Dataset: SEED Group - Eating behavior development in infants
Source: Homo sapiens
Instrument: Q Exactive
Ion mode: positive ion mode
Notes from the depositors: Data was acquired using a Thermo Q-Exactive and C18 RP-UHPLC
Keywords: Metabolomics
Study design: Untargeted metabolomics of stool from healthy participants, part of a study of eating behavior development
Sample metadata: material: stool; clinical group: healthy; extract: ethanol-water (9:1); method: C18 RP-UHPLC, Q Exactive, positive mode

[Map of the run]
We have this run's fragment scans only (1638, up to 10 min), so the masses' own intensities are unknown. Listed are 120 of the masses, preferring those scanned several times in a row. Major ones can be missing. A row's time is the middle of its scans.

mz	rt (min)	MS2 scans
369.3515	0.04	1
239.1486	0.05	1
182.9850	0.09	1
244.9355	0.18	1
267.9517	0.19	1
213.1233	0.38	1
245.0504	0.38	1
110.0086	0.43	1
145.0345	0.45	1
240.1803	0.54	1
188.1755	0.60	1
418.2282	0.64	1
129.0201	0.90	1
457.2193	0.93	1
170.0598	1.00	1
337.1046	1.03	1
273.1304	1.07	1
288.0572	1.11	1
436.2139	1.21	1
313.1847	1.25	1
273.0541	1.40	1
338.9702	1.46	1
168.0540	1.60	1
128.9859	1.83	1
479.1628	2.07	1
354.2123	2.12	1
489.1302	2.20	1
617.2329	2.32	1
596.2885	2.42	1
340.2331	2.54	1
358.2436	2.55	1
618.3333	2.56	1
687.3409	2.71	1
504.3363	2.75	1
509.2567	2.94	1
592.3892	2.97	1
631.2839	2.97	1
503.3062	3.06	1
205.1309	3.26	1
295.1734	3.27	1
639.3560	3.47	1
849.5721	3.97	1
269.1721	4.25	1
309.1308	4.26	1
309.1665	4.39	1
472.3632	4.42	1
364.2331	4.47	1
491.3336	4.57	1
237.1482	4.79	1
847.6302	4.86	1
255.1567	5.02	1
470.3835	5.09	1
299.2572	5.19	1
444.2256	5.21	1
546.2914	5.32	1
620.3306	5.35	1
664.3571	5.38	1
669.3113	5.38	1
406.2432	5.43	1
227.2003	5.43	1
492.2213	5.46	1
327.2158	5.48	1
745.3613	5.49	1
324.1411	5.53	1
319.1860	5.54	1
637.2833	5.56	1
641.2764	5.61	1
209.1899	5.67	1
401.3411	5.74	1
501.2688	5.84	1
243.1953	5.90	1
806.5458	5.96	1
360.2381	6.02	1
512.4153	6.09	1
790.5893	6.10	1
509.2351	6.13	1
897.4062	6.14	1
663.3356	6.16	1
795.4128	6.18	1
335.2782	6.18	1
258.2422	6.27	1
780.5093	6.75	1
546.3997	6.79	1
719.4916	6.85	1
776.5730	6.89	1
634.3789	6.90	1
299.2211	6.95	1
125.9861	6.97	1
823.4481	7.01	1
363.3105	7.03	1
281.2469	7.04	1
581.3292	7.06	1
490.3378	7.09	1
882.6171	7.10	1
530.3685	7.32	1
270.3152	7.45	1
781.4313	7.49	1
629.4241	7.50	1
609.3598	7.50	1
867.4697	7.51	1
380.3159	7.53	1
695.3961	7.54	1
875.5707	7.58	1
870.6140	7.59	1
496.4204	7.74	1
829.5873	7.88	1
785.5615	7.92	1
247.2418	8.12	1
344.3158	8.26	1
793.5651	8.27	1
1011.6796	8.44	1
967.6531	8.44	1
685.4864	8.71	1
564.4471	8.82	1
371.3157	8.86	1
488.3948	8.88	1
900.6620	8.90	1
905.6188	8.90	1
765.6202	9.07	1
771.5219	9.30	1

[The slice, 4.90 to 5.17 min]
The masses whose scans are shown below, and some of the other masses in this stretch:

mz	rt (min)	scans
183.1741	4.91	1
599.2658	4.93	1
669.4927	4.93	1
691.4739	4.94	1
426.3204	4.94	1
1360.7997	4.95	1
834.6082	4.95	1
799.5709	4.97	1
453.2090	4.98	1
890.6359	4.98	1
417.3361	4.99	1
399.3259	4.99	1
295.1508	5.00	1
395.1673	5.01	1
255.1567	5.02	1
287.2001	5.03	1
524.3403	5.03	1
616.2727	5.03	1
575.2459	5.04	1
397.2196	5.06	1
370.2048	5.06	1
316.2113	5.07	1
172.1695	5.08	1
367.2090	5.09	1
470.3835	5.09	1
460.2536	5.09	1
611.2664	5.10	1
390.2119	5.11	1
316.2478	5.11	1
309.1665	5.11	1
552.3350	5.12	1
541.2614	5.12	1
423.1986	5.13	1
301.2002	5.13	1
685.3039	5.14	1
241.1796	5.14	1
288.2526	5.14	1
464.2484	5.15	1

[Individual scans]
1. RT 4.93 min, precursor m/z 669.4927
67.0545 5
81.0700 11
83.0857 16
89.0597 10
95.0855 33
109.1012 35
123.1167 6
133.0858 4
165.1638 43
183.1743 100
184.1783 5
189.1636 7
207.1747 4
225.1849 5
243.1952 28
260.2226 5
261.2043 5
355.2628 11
Tentative formulas, best first: C38H69O9+, score 0.72. The first would be C38H68O9 as [M+H]+. Assuming C38H69O9+: fragment formulas: 355.2628 C24H35O2+, 243.1952 C14H27O3+, 225.1849 C14H25O2+, 207.1747 C14H23O+, 189.1636 C14H21+, 183.1743 C12H23O+, 165.1638 C12H21+, 123.1167 C9H15+, 109.1012 C8H13+, 95.0855 C7H11+, 83.0857 C6H11+, 81.0700 C6H9+, 67.0545 C5H7+.

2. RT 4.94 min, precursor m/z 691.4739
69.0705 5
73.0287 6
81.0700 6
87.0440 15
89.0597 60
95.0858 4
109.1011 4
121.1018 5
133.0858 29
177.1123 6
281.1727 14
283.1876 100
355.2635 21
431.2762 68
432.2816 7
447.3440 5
Low-mass fragments fit 89.0597 C4H9O2+, 87.0440 C4H7O2+, 81.0700 C6H9+, 73.0287 C3H5O2+. Tentative formulas, best first: C35H67N2O11+, score 0.11.

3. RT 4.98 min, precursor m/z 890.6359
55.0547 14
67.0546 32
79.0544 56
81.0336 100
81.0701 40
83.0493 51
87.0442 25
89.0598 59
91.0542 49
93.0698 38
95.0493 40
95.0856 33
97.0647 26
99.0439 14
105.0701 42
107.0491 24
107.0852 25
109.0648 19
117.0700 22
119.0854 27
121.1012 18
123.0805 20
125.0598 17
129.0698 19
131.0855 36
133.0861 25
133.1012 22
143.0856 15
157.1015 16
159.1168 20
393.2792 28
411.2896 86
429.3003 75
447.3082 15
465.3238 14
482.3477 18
Ion formula probably C44H92NO16+. This ion alone may not settle the call.
Peaks:
m/z 55.0547 C4H7+
m/z 67.0546 C5H7+
m/z 79.0544 C6H7+
m/z 81.0336 C5H5O+
m/z 81.0701 C6H9+
m/z 83.0493 C5H7O+
m/z 87.0442 C4H7O2+
m/z 89.0598 C4H9O2+
m/z 91.0542 C7H7+
m/z 93.0698 C7H9+
m/z 95.0493 C6H7O+
m/z 95.0856 C7H11+
m/z 97.0647 C6H9O+
m/z 99.0439 C5H7O2+
m/z 105.0701 C8H9+
m/z 107.0491 C7H7O+
m/z 107.0852 C8H11+
m/z 109.0648 C7H9O+
m/z 117.0700 C9H9+
m/z 119.0854 C9H11+
m/z 121.1012 C9H13+
m/z 123.0805 C8H11O+
m/z 125.0598 C7H9O2+
m/z 129.0698 C10H9+
m/z 131.0855 C10H11+
m/z 143.0856 C11H11+
m/z 157.1015 C12H13+
m/z 159.1168 C12H15+
m/z 393.2792 C27H37O2+
m/z 411.2896 C27H39O3+
m/z 429.3003 C27H41O4+
m/z 447.3082 C27H43O5+
m/z 465.3238 C30H43NO3+•
m/z 482.3477 C27H48NO6+

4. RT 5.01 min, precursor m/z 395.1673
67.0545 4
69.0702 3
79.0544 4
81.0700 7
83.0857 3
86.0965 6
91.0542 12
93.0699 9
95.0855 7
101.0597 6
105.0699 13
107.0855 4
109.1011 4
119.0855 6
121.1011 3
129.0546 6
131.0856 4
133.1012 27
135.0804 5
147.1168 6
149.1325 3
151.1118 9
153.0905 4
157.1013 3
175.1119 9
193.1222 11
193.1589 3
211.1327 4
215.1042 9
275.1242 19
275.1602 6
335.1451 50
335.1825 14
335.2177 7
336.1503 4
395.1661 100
Losses from the precursor: C2H4O2 to 335.1451, C6H12O6 to 215.1042. Low-mass fragments fit 157.1013 C12H13+, 151.1118 C10H15O+, 149.1325 C11H17+, 147.1168 C11H15+, 135.0804 C9H11O+, 131.0856 C10H11+, 129.0546 C6H9O3+, 121.1011 C9H13+, 119.0855 C9H11+, 109.1011 C8H13+, 107.0855 C8H11+, 105.0699 C8H9+, 101.0597 C5H9O2+, 95.0855 C7H11+, 93.0699 C7H9+, 91.0542 C7H7+, 86.0965 C5H12N+, 83.0857 C6H11+, 81.0700 C6H9+, 79.0544 C6H7+, 69.0702 C5H9+, 67.0545 C5H7+.

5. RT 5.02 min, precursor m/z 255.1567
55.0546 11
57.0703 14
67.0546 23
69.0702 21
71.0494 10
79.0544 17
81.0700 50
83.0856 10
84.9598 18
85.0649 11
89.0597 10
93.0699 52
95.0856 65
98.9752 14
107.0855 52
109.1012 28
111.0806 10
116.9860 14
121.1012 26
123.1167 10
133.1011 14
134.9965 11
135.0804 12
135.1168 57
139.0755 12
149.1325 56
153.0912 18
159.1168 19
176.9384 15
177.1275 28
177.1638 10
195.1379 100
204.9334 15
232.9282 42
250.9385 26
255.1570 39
Low-mass fragments fit 89.0597 C4H9O2+, 85.0649 C5H9O+, 83.0856 C6H11+, 71.0494 C4H7O+, 69.0702 C5H9+, 57.0703 C4H9+, 55.0546 C4H7+.

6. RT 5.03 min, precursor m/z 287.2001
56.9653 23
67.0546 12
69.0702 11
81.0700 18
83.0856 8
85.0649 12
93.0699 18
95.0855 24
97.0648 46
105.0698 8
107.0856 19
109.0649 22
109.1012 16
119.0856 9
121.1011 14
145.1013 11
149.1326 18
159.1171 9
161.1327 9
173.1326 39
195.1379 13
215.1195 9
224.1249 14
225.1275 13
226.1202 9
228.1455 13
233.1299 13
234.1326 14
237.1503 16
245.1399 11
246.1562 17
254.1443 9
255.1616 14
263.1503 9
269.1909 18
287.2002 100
Likely formula C19H26O2 ([M+H]+, ion C19H27O2+).
Peaks:
m/z 67.0546 C5H7+
m/z 69.0702 C5H9+
m/z 81.0700 C6H9+
m/z 83.0856 C6H11+
m/z 85.0649 C5H9O+
m/z 93.0699 C7H9+
m/z 95.0855 C7H11+
m/z 97.0648 C6H9O+
m/z 105.0698 C8H9+
m/z 107.0856 C8H11+
m/z 109.0649 C7H9O+
m/z 109.1012 C8H13+
m/z 119.0856 C9H11+
m/z 121.1011 C9H13+
m/z 145.1013 C11H13+
m/z 149.1326 C11H17+
m/z 159.1171 C12H15+
m/z 161.1327 C12H17+
m/z 173.1326 C13H17+
m/z 195.1379 C12H19O2+ (C7H8 lost)
m/z 225.1275 C16H17O+
m/z 269.1909 C19H25O+ (H2O lost)
m/z 287.2002 C19H27O2+ (precursor)

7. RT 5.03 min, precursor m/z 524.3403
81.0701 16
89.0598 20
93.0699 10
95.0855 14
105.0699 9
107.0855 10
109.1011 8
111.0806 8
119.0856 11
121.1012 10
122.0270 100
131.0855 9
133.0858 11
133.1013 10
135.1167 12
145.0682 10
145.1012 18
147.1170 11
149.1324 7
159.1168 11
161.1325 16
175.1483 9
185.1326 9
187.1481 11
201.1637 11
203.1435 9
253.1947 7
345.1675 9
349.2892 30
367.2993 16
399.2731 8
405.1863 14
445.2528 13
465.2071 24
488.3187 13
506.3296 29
Likely formula C29H49NO5S ([M+H]+, ion C29H50NO5S+).
Peaks:
m/z 81.0701 C6H9+
m/z 93.0699 C7H9+
m/z 95.0855 C7H11+
m/z 105.0699 C8H9+
m/z 107.0855 C8H11+
m/z 109.1011 C8H13+
m/z 111.0806 C7H11O+
m/z 119.0856 C9H11+
m/z 121.1012 C9H13+
m/z 122.0270 C3H8NO2S+
m/z 131.0855 C10H11+
m/z 135.1167 C10H15+
m/z 145.0682 C7H13OS+
m/z 145.1012 C11H13+
m/z 147.1170 C11H15+
m/z 149.1324 C11H17+
m/z 159.1168 C12H15+
m/z 161.1325 C12H17+
m/z 175.1483 C13H19+
m/z 185.1326 C14H17+
m/z 187.1481 C14H19+
m/z 201.1637 C15H21+
m/z 203.1435 C14H19O+
m/z 253.1947 C19H25+
m/z 349.2892 C26H37+
m/z 367.2993 C26H39O+
m/z 399.2731 C26H39OS+
m/z 488.3187 C29H46NO3S+ (2 H2O lost)
m/z 506.3296 C29H48NO4S+ (H2O lost)

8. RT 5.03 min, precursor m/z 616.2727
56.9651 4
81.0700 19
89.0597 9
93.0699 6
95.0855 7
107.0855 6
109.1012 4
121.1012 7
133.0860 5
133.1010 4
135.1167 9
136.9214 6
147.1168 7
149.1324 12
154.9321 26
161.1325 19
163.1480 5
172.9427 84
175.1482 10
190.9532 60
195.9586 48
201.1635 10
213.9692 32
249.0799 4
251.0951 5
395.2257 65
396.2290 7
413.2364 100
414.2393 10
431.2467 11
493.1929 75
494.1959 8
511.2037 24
Low-mass fragments fit 161.1325 C12H17+, 149.1324 C11H17+, 147.1168 C11H15+, 135.1167 C10H15+, 121.1012 C9H13+, 107.0855 C8H11+, 95.0855 C7H11+, 93.0699 C7H9+, 89.0597 C4H9O2+, 81.0700 C6H9+.

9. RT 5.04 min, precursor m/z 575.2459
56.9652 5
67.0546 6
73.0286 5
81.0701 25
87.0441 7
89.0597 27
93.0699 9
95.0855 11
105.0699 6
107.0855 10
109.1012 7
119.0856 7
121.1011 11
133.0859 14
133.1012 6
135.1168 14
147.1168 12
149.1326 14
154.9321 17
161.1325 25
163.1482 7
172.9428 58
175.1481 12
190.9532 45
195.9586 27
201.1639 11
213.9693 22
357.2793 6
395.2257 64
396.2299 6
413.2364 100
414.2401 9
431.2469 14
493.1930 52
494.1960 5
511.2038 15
Low-mass fragments fit 163.1482 C12H19+, 161.1325 C12H17+, 149.1326 C11H17+, 147.1168 C11H15+, 135.1168 C10H15+, 121.1011 C9H13+, 119.0856 C9H11+, 109.1012 C8H13+, 107.0855 C8H11+, 105.0699 C8H9+, 95.0855 C7H11+, 93.0699 C7H9+, 89.0597 C4H9O2+, 87.0441 C4H7O2+, 81.0701 C6H9+, 73.0286 C3H5O2+, 67.0546 C5H7+.

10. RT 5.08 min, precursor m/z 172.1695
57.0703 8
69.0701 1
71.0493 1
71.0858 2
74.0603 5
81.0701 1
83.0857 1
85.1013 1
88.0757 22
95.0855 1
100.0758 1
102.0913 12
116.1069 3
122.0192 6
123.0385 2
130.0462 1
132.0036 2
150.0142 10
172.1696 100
Likely Decanamide, CCCCCCCCCC(N)=O (C10H21NO, [M+H]+). Likely class: Fatty Acyls.
Peaks:
m/z 57.0703 C4H9+ from *CCCC
m/z 69.0701 C5H9+
m/z 71.0493 C4H7O+
m/z 71.0858 C5H11+ from *CCCCC
m/z 74.0603 C3H8NO+ (C7H14 lost)
m/z 81.0701 C6H9+
m/z 83.0857 C6H11+ (C4H11NO lost)
m/z 85.1013 C6H13+ from *CCCCCC
m/z 88.0757 C4H10NO+ from *CCCC(N)=O
m/z 95.0855 C7H11+
m/z 100.0758 C5H10NO+ from *CCCCC(N)=O
m/z 102.0913 C5H12NO+ from *CCCCC(N)=O
m/z 116.1069 C6H14NO+ from *CCCCCC(N)=O
m/z 172.1696 C10H22NO+ (precursor)
Candidates for C10H21NO [M+H]+, with the chance of each:
Decanamide, CCCCCCCCCC(N)=O, p=0.71
something else, p=0.29

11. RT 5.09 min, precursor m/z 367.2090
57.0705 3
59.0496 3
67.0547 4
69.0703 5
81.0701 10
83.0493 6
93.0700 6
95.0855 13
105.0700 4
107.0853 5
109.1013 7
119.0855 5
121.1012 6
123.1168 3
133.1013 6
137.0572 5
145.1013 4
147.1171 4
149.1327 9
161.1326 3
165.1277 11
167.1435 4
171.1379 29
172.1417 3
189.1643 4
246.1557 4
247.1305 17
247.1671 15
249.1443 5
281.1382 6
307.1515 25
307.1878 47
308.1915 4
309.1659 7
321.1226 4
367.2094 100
Likely formula C18H32O6 ([M+Na]+, ion C18H32NaO6+).
Peaks:
m/z 57.0705 C4H9+
m/z 59.0496 C3H7O+
m/z 67.0547 C5H7+
m/z 69.0703 C5H9+
m/z 81.0701 C6H9+
m/z 83.0493 C5H7O+
m/z 93.0700 C7H9+
m/z 95.0855 C7H11+
m/z 105.0700 C8H9+
m/z 107.0853 C8H11+
m/z 109.1013 C8H13+
m/z 119.0855 C9H11+
m/z 121.1012 C9H13+
m/z 123.1168 C9H15+
m/z 137.0572 C6H10NaO2+
m/z 145.1013 C11H13+
m/z 147.1171 C11H15+
m/z 149.1327 C11H17+
m/z 161.1326 C12H17+
m/z 165.1277 C11H17O+
m/z 167.1435 C11H19O+
m/z 171.1379 C10H19O2+
m/z 189.1643 C14H21+
m/z 247.1305 C13H20NaO3+
m/z 247.1671 C14H24NaO2+
m/z 307.1515 C15H24NaO5+ (C3H8O lost)
m/z 307.1878 C16H28NaO4+ (C2H4O2 lost)
m/z 309.1659 C15H26NaO5+ (C3H6O lost)
m/z 367.2094 C18H32NaO6+ (precursor)

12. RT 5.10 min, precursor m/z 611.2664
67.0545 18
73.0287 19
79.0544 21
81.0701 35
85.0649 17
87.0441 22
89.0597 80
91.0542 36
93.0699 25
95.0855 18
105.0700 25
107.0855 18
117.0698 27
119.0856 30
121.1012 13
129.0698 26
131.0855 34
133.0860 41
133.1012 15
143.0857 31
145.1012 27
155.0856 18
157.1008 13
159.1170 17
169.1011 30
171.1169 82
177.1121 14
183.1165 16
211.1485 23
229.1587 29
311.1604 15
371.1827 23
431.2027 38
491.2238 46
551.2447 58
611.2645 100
Ion formula probably C28H44NaO13+.
Peaks:
m/z 67.0545 C5H7+
m/z 73.0287 C3H5O2+
m/z 79.0544 C6H7+
m/z 81.0701 C6H9+
m/z 85.0649 C5H9O+
m/z 87.0441 C4H7O2+
m/z 89.0597 C4H9O2+
m/z 91.0542 C7H7+
m/z 93.0699 C7H9+
m/z 95.0855 C7H11+
m/z 105.0700 C8H9+
m/z 107.0855 C8H11+
m/z 117.0698 C9H9+
m/z 119.0856 C9H11+
m/z 121.1012 C9H13+
m/z 129.0698 C10H9+
m/z 131.0855 C10H11+
m/z 143.0857 C11H11+
m/z 145.1012 C11H13+
m/z 155.0856 C12H11+
m/z 157.1008 C12H13+
m/z 159.1170 C12H15+
m/z 169.1011 C13H13+
m/z 171.1169 C13H15+
m/z 177.1121 C8H17O4+
m/z 183.1165 C14H15+
m/z 211.1485 C16H19+
m/z 229.1587 C16H21O+
m/z 311.1604 C18H24NaO3+
m/z 371.1827 C20H28NaO5+
m/z 431.2027 C22H32NaO7+
m/z 491.2238 C24H36NaO9+
m/z 551.2447 C26H40NaO11+ (C2H4O2 lost)
m/z 611.2645 C28H44NaO13+ (precursor)

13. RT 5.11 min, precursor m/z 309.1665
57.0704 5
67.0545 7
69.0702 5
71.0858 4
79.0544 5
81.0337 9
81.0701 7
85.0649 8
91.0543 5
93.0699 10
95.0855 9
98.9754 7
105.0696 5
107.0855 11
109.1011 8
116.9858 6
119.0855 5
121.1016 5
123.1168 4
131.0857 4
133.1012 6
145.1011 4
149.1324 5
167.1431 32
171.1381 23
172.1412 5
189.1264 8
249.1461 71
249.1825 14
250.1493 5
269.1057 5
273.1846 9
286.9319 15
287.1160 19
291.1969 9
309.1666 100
Ion formula probably C15H26NaO5+. A better scan would help confirm this.
Peaks:
m/z 57.0704 C4H9+
m/z 67.0545 C5H7+
m/z 69.0702 C5H9+
m/z 71.0858 C5H11+
m/z 79.0544 C6H7+
m/z 81.0337 C5H5O+
m/z 81.0701 C6H9+
m/z 85.0649 C5H9O+
m/z 91.0543 C7H7+
m/z 93.0699 C7H9+
m/z 95.0855 C7H11+
m/z 105.0696 C8H9+
m/z 107.0855 C8H11+
m/z 109.1011 C8H13+
m/z 119.0855 C9H11+
m/z 121.1016 C9H13+
m/z 123.1168 C9H15+
m/z 131.0857 C10H11+
m/z 145.1011 C11H13+
m/z 149.1324 C11H17+
m/z 167.1431 C11H19O+
m/z 171.1381 C10H19O2+
m/z 189.1264 C13H17O+
m/z 249.1461 C13H22NaO3+ (C2H4O2 lost)
m/z 309.1666 C15H26NaO5+ (precursor)

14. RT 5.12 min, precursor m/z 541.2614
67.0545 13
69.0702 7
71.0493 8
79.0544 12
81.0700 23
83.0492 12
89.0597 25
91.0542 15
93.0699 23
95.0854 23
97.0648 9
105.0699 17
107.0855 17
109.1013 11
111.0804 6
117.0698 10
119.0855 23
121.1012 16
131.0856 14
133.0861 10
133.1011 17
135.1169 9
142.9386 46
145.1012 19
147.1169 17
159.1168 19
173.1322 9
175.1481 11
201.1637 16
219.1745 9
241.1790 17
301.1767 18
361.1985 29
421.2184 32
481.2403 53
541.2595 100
Losses from the precursor: C2H4O2 to 481.2403, C6H12O6 to 361.1985. Low-mass fragments fit 173.1322 C13H17+, 159.1168 C12H15+, 147.1169 C11H15+, 145.1012 C11H13+, 135.1169 C10H15+, 131.0856 C10H11+, 121.1012 C9H13+, 119.0855 C9H11+, 117.0698 C9H9+, 111.0804 C7H11O+, 109.1013 C8H13+, 107.0855 C8H11+, 105.0699 C8H9+, 97.0648 C6H9O+, 95.0854 C7H11+, 93.0699 C7H9+, 91.0542 C7H7+, 89.0597 C4H9O2+, 83.0492 C5H7O+, 81.0700 C6H9+, 79.0544 C6H7+, 71.0493 C4H7O+, 69.0702 C5H9+, 67.0545 C5H7+.

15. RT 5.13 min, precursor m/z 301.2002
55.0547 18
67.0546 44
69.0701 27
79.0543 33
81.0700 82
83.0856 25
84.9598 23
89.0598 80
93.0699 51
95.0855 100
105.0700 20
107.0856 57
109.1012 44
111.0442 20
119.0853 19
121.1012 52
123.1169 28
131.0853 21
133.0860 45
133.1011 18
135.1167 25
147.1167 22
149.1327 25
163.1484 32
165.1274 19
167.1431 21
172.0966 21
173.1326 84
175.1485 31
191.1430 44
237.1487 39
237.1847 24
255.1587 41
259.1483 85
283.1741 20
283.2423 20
Ion formula probably C16H29O5+.
Peaks:
m/z 55.0547 C4H7+
m/z 67.0546 C5H7+
m/z 69.0701 C5H9+
m/z 79.0543 C6H7+
m/z 81.0700 C6H9+
m/z 83.0856 C6H11+
m/z 89.0598 C4H9O2+
m/z 93.0699 C7H9+
m/z 95.0855 C7H11+
m/z 105.0700 C8H9+
m/z 107.0856 C8H11+
m/z 109.1012 C8H13+
m/z 111.0442 C6H7O2+
m/z 119.0853 C9H11+
m/z 121.1012 C9H13+
m/z 123.1169 C9H15+
m/z 131.0853 C10H11+
m/z 135.1167 C10H15+
m/z 147.1167 C11H15+
m/z 149.1327 C11H17+
m/z 163.1484 C12H19+
m/z 165.1274 C11H17O+
m/z 167.1431 C11H19O+
m/z 173.1326 C13H17+
m/z 175.1485 C13H19+
m/z 191.1430 C13H19O+
m/z 237.1487 C14H21O3+
m/z 237.1847 C15H25O2+ (CH2O2 + H2O lost)
m/z 255.1587 C14H23O4+ (C2H6O lost)

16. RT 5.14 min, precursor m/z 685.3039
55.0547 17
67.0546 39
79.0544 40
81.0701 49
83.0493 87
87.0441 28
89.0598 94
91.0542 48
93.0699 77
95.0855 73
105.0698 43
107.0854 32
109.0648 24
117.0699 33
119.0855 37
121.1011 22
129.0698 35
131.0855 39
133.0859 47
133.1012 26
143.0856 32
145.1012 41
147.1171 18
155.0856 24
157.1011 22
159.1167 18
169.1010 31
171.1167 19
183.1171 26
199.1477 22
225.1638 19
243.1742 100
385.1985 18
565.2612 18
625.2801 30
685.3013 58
Low-mass fragments fit 171.1167 C13H15+, 169.1010 C13H13+, 159.1167 C12H15+, 157.1011 C12H13+, 155.0856 C12H11+, 147.1171 C11H15+, 145.1012 C11H13+, 143.0856 C11H11+, 131.0855 C10H11+, 129.0698 C10H9+, 121.1011 C9H13+, 119.0855 C9H11+, 117.0699 C9H9+, 109.0648 C7H9O+, 107.0854 C8H11+, 105.0698 C8H9+, 95.0855 C7H11+, 93.0699 C7H9+, 91.0542 C7H7+, 89.0598 C4H9O2+, 87.0441 C4H7O2+, 83.0493 C5H7O+, 81.0701 C6H9+, 79.0544 C6H7+, 67.0546 C5H7+, 55.0547 C4H7+. Tentative formulas, best first: C33H49O15+, score 0.38; C28H49N2O17+, score 0.16; C26H54O18P+, score 0.09.

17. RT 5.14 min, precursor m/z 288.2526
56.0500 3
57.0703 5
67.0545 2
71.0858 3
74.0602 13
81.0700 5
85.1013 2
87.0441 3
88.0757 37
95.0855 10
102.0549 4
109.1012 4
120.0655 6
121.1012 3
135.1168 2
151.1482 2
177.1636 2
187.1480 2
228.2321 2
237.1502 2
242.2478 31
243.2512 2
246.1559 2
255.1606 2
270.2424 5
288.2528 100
Likely formula C16H33NO3 ([M+H]+, ion C16H34NO3+).
Peaks:
m/z 56.0500 C3H6N+
m/z 57.0703 C4H9+
m/z 67.0545 C5H7+
m/z 71.0858 C5H11+
m/z 74.0602 C3H8NO+
m/z 81.0700 C6H9+
m/z 85.1013 C6H13+
m/z 87.0441 C4H7O2+
m/z 88.0757 C4H10NO+
m/z 95.0855 C7H11+
m/z 102.0549 C4H8NO2+
m/z 109.1012 C8H13+
m/z 120.0655 C4H10NO3+
m/z 121.1012 C9H13+
m/z 135.1168 C10H15+
m/z 151.1482 C11H19+
m/z 177.1636 C13H21+
m/z 228.2321 C14H30NO+ (C2H4O2 lost)
m/z 242.2478 C15H32NO+ (CH2O2 lost)
m/z 270.2424 C16H32NO2+ (H2O lost)
m/z 288.2528 C16H34NO3+ (precursor)
Candidates for C16H33NO3 [M+H]+, with the chance of each:
2-[dodecyl(2-hydroxyethyl)amino]acetic acid, CCCCCCCCCCCCN(CCO)CC(=O)O, p=0.25
something else, p=0.75

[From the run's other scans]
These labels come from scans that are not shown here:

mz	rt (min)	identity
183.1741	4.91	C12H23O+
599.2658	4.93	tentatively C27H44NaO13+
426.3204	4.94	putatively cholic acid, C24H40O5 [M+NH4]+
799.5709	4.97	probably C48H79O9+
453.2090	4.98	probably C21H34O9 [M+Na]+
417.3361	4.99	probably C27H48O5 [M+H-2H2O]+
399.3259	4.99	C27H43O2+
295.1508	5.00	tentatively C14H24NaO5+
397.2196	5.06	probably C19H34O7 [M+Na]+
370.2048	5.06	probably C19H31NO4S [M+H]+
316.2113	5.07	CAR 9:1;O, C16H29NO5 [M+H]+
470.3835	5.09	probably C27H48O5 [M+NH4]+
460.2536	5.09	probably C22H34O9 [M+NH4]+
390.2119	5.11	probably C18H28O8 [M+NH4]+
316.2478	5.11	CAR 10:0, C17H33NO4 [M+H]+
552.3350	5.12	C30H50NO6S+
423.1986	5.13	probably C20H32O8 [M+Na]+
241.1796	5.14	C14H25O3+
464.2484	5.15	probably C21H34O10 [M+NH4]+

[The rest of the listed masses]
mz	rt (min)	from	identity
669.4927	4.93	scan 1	unlabelled
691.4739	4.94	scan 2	unlabelled
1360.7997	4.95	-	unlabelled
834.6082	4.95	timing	probably [2M+NH4]+ of the molecule that gives 426.3204 (putatively cholic acid)
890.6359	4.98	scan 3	tentatively C44H92NO16+
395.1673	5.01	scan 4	unlabelled
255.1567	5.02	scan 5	unlabelled
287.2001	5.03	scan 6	probably C19H26O2 [M+H]+
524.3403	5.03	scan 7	probably C29H49NO5S [M+H]+
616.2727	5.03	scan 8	unlabelled
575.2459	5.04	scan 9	unlabelled
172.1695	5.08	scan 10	likely Decanamide, C10H21NO [M+H]+
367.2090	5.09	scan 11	probably C18H32O6 [M+Na]+
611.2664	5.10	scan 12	tentatively C28H44NaO13+
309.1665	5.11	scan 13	tentatively C15H26NaO5+
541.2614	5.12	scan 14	unlabelled
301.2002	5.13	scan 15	tentatively C16H29O5+
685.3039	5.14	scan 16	unlabelled
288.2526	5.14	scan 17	probably C16H33NO3 [M+H]+

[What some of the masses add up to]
- At 4.94 min, 2 masses probably come from one molecule, putatively cholic acid (C24H40O5): 426.3204 [M+NH4]+ and 834.6082 [2M+NH4]+.